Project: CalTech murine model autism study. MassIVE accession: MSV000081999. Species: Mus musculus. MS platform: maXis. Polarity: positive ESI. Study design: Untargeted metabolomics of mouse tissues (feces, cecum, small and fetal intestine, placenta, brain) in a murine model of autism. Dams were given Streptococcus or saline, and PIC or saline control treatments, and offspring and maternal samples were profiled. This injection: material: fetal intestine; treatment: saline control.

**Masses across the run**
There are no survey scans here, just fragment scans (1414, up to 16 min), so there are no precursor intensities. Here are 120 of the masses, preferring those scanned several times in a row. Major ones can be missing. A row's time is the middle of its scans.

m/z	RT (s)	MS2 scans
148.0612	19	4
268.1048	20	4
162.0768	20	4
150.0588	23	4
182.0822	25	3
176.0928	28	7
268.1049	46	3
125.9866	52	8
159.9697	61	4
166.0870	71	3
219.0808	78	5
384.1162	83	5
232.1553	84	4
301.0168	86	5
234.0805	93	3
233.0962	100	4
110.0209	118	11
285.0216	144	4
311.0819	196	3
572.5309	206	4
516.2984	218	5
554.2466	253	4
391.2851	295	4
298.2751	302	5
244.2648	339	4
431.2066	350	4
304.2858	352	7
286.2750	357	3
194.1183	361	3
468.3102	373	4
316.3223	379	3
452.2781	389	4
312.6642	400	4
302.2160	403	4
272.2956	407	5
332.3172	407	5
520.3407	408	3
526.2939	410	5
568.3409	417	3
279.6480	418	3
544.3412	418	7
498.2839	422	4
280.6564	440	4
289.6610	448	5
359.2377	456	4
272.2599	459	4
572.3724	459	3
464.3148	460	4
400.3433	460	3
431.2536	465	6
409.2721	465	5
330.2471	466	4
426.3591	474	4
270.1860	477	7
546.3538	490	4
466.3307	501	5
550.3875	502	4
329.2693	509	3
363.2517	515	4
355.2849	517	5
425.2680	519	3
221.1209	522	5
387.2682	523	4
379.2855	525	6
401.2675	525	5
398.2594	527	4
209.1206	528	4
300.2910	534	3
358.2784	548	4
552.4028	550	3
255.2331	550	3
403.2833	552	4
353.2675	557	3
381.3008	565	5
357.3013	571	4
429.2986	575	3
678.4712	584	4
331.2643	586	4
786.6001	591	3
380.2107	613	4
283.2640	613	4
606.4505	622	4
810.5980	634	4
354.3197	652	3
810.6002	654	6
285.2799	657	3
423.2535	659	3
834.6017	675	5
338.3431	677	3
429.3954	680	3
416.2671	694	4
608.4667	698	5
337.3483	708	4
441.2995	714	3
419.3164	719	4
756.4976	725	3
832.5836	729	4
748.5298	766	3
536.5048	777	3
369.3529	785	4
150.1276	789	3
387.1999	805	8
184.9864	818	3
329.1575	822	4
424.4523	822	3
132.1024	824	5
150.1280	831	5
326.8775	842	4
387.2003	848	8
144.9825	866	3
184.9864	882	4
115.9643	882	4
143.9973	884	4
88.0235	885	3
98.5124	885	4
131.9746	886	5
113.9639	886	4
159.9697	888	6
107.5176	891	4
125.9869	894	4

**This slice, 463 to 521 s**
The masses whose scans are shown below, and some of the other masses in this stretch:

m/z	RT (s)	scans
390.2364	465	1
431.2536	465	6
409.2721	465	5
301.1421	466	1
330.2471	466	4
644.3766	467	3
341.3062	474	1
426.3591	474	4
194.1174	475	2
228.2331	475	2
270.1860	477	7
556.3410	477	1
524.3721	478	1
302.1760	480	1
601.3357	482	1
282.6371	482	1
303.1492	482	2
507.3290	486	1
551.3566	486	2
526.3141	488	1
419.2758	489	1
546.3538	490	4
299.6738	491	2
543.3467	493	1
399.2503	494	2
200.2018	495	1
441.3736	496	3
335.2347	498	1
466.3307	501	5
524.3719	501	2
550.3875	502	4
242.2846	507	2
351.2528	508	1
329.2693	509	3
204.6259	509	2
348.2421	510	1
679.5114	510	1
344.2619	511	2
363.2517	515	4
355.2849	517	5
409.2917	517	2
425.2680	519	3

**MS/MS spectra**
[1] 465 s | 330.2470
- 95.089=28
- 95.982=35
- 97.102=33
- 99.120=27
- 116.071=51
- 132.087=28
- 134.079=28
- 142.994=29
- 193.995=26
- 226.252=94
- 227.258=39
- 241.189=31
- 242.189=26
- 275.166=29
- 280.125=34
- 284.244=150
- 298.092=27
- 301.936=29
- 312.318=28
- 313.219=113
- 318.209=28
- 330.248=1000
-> Tentative composition C18H36NO2S+. This scan alone may not settle the call.

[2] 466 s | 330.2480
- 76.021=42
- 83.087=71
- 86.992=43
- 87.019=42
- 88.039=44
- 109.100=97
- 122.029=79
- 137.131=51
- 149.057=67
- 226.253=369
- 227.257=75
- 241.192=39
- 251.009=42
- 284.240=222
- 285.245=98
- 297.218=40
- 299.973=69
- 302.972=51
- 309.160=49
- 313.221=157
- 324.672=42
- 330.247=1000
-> Tentative composition C18H36NO2S+. This scan alone may not settle the call.

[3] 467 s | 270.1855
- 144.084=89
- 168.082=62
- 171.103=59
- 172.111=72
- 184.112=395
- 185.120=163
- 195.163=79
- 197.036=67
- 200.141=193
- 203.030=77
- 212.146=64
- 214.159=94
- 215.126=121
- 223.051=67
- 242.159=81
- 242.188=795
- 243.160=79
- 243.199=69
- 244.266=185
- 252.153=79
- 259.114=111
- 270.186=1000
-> Tentative composition C18H24NO+. This scan alone may not settle the call.

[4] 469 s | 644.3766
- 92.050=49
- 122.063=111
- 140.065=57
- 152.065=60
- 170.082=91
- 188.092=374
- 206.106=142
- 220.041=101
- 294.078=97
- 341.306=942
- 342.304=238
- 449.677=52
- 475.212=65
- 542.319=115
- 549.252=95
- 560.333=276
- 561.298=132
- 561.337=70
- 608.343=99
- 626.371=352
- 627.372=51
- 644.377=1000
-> Ion C29H59NO12P+, likely [M+H]+ of C29H58NO12P; structure open. Estimated probability 0.87.
Possible structures for C29H58NO12P [M+H]+ (probability): CCCCCCCCCCCCCCCCCC(=O)OCC(O)COP(=O)(O)OCCNCC1(O)OCC(O)C(O)C1O: 31%; CCCCCCCCCCCCCCCCCC(=O)OC(CO)COP(=O)(O)OCCNCC1(O)OCC(O)C(O)C1O: 17%; something else: 52%
Peak formulas, by exact mass: 92.050 = C6H6N+; 170.082 = C8H12NO3+; 188.092 = C8H14NO4+; 341.306 = C21H41O3+; 626.371 = C29H57NO11P+ (H2O lost); 644.377 = C29H59NO12P+ precursor

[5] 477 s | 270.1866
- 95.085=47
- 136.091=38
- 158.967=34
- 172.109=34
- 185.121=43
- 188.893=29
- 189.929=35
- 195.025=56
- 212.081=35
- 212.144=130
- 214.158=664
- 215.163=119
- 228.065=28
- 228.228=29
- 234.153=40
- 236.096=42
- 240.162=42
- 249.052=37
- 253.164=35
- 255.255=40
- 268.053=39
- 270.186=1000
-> The ion is C18H24NO+. This scan alone may not settle the call.

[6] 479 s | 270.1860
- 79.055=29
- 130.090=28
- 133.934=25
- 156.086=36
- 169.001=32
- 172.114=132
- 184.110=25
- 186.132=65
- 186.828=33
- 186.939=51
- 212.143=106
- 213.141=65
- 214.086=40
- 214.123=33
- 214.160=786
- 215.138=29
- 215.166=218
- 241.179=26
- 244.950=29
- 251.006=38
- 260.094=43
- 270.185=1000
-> Ion C18H24NO+, likely [M+H]+ of C18H23NO; structure open. This scan alone may not settle the call. Estimated probability 0.90.
Peak formulas, by exact mass: 214.123 = C14H16NO+ (C4H8 lost); 214.160 = C15H20N+ (C3H4O lost); 270.185 = C18H24NO+ precursor

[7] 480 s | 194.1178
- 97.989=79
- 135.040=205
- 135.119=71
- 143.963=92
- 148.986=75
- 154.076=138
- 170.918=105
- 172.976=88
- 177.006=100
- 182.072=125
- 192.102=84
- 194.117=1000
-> Tentative composition C11H16NO2+.

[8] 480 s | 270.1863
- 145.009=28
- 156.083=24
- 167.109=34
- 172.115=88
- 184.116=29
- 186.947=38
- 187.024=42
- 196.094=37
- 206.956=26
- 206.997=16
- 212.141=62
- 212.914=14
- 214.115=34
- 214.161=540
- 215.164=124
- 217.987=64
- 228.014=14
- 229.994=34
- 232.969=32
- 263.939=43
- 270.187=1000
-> Tentative composition C18H24NO+. This scan alone may not settle the call.

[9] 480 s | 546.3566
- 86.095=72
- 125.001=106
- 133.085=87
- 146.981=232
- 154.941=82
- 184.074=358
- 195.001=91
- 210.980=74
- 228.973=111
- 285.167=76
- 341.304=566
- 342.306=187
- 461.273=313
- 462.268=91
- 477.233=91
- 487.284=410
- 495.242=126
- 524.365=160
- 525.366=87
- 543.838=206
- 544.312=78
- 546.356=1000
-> Tentative composition C26H54NNaO7P+. Another ion of the same compound would help confirm this.

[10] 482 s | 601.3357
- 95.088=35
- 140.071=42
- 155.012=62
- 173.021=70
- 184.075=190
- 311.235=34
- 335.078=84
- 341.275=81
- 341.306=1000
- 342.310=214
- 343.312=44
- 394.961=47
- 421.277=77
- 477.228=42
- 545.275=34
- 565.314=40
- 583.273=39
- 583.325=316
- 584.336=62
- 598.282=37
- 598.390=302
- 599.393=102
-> Likely the lipid LPI 18:0 (C27H53O12P, [M+H]+). This scan alone may not settle the call. Estimated probability 0.79.
Peak formulas, by exact mass: 173.021 = C3H10O6P+; 341.306 = C21H41O3+; 583.325 = C27H52O11P+ (H2O lost)

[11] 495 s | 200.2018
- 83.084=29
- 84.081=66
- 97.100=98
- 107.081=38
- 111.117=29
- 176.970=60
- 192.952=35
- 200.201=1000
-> Tentative composition C12H26NO+.

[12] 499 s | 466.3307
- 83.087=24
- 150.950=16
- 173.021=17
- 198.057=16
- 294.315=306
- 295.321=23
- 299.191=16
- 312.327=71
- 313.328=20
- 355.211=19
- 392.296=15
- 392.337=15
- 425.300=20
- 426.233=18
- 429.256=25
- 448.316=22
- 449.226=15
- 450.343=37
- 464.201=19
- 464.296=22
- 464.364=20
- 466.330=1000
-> A weak lead: LPE O-18:1, C23H48NO6P, [M+H]+. Estimated probability 0.64.
Peak formulas, by exact mass: 83.087 = C6H11+; 173.021 = C3H10O6P+; 294.315 = C20H40N+; 312.327 = C20H42NO+; 466.330 = C23H49NO6P+ precursor

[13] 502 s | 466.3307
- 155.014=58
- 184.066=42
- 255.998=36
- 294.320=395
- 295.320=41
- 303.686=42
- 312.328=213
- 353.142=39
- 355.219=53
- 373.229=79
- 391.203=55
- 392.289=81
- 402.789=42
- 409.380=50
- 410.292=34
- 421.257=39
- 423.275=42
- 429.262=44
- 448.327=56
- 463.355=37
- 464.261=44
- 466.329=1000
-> The ion is C23H49NO6P+.

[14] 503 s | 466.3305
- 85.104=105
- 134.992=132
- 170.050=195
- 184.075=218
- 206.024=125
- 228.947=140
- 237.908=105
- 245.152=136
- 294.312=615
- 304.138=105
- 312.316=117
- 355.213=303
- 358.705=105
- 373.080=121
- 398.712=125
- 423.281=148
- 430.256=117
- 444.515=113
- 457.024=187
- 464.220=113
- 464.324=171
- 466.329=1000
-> Tentative composition C23H49NO6P+.

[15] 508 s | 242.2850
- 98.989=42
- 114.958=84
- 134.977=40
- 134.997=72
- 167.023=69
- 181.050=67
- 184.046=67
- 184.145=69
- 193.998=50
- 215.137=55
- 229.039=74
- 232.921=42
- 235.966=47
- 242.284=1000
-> Tentative composition C16H36N+.

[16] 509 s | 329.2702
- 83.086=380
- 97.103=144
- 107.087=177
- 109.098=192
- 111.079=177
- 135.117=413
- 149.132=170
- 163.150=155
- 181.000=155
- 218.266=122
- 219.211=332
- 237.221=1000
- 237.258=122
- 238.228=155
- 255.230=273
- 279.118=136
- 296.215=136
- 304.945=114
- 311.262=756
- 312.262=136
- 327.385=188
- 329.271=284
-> A weak lead: MG 16:1, C19H36O4, [M+H]+.

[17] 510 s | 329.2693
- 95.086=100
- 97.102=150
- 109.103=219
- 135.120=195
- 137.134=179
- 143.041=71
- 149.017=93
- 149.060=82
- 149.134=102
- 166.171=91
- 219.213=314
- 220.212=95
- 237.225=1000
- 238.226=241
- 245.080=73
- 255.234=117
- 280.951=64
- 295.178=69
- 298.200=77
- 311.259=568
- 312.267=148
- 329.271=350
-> The ion is C19H37O4+. This scan alone may not settle the call. Much of the strong signal is not assigned to this ion.

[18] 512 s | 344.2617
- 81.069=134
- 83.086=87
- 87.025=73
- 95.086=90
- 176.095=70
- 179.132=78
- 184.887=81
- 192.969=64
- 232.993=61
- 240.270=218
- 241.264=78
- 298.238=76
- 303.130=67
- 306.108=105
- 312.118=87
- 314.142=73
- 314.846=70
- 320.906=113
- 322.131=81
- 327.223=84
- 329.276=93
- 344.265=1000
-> Low-mass fragments fit 95.086 C7H11+, 83.086 C6H11+.

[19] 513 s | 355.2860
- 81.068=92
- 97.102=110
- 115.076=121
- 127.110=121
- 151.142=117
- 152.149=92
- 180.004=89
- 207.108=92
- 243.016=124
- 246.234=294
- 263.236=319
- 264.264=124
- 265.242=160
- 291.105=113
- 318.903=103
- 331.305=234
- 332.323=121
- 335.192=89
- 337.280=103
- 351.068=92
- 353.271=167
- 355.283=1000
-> Low-mass fragments fit 115.076 C6H11O2+, 97.102 C7H13+.

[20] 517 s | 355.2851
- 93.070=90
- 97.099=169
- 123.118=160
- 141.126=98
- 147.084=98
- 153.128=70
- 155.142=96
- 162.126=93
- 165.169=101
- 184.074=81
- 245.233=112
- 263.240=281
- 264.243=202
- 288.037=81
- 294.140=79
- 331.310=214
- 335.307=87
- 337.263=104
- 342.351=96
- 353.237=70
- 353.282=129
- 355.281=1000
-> Low-mass fragments fit 153.128 C10H17O+, 93.070 C7H9+.

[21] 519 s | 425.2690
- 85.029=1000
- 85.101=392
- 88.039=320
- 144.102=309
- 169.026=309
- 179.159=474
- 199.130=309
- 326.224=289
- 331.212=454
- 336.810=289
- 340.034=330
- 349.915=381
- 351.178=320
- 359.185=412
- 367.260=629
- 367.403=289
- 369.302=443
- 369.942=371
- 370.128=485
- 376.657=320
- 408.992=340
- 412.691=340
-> Low-mass fragments fit 85.029 C4H5O2+.

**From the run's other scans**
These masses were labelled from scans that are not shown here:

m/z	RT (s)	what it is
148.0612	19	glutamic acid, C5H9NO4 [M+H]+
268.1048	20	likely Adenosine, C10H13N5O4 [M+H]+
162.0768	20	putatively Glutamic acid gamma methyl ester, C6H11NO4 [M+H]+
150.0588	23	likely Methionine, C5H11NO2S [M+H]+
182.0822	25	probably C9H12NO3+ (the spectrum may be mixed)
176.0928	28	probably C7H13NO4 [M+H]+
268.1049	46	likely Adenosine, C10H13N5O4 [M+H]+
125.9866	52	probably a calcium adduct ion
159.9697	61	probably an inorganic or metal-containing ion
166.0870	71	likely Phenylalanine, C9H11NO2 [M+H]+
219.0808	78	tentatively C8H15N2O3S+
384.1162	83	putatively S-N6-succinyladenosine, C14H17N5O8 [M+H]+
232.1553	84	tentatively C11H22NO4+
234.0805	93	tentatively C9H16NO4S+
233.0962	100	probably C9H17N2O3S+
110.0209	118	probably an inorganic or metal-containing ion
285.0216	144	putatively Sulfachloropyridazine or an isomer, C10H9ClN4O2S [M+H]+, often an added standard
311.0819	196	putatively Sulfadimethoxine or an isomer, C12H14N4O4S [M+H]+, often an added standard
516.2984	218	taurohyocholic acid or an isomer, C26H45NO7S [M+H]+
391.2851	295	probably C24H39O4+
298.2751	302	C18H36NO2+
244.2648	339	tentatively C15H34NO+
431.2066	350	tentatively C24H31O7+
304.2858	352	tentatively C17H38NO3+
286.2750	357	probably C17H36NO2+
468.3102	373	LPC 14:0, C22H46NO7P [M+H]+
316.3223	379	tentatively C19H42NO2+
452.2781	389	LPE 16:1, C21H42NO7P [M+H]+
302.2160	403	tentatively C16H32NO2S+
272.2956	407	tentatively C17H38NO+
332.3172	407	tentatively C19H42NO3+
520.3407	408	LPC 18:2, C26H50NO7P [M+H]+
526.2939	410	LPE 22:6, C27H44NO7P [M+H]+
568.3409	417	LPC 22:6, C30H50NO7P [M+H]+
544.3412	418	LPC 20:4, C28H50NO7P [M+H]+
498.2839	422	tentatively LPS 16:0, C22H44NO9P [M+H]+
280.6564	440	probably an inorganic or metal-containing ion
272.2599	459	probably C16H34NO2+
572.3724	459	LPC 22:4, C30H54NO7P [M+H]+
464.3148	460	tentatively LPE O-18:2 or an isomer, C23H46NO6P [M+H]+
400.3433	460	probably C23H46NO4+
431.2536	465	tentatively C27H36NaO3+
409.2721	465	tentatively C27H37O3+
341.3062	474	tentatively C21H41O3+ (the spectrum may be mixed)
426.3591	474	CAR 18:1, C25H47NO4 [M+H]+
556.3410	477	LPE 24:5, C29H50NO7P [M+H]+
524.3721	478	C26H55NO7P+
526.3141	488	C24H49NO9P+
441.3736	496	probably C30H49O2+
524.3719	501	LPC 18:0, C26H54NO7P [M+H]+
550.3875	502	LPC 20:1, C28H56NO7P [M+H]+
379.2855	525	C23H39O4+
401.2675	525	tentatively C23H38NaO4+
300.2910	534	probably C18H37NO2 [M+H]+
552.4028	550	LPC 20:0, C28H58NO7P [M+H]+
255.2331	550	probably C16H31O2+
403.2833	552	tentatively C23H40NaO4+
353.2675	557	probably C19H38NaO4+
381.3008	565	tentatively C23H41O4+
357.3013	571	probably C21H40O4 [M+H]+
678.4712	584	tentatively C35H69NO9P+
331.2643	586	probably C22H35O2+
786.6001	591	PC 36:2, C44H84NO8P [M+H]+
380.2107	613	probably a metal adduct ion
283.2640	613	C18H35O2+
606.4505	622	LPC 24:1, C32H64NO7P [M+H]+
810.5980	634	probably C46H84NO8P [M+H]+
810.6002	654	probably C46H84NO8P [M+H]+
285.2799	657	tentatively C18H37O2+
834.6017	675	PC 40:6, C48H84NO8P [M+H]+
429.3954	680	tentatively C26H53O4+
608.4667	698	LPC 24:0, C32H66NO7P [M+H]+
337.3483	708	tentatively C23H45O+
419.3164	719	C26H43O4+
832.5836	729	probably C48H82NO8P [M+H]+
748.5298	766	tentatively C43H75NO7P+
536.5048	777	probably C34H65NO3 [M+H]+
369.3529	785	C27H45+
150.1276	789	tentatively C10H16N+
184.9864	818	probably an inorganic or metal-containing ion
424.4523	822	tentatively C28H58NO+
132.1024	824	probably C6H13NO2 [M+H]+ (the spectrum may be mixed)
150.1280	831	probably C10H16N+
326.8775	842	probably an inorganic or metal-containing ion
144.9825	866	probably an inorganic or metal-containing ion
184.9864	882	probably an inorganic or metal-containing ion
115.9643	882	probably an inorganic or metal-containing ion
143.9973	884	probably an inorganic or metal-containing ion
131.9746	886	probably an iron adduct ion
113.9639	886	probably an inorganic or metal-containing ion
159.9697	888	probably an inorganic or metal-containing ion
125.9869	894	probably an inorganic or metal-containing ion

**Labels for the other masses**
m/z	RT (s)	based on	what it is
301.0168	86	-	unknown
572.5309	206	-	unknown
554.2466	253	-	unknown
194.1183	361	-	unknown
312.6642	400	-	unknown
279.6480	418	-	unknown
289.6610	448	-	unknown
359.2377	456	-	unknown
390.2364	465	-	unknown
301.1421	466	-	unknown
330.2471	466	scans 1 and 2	tentatively C18H36NO2S+
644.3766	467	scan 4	probably C29H58NO12P [M+H]+
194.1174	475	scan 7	tentatively C11H16NO2+
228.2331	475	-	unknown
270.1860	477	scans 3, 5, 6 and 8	probably C18H23NO [M+H]+
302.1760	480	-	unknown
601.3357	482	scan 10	likely LPI 18:0, C27H53O12P [M+H]+
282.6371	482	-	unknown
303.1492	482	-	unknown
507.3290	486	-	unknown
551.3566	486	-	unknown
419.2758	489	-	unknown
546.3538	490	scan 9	tentatively C26H54NNaO7P+
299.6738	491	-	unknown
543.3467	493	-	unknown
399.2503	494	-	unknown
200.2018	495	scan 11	tentatively C12H26NO+
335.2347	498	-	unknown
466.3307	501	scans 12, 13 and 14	tentatively LPE O-18:1, C23H48NO6P [M+H]+
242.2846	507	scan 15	tentatively C16H36N+
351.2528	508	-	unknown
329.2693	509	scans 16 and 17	tentatively MG 16:1, C19H36O4 [M+H]+
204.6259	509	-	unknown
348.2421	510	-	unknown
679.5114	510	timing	probably [2M+Na]+ of the molecule that gives 329.2693 (tentatively MG 16:1)
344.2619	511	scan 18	unknown
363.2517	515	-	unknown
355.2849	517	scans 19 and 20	unknown
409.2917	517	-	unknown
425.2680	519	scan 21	unknown
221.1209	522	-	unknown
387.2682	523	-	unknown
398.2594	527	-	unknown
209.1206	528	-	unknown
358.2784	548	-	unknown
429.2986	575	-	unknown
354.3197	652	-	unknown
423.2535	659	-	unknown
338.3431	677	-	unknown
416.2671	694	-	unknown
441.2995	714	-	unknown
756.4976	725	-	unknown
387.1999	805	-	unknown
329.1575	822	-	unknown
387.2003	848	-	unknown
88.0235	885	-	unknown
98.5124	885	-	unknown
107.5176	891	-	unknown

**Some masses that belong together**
- At 509 s, 2 masses probably come from one molecule, tentatively MG 16:1 (C19H36O4): 329.2693 [M+H]+ and 679.5114 [2M+Na]+.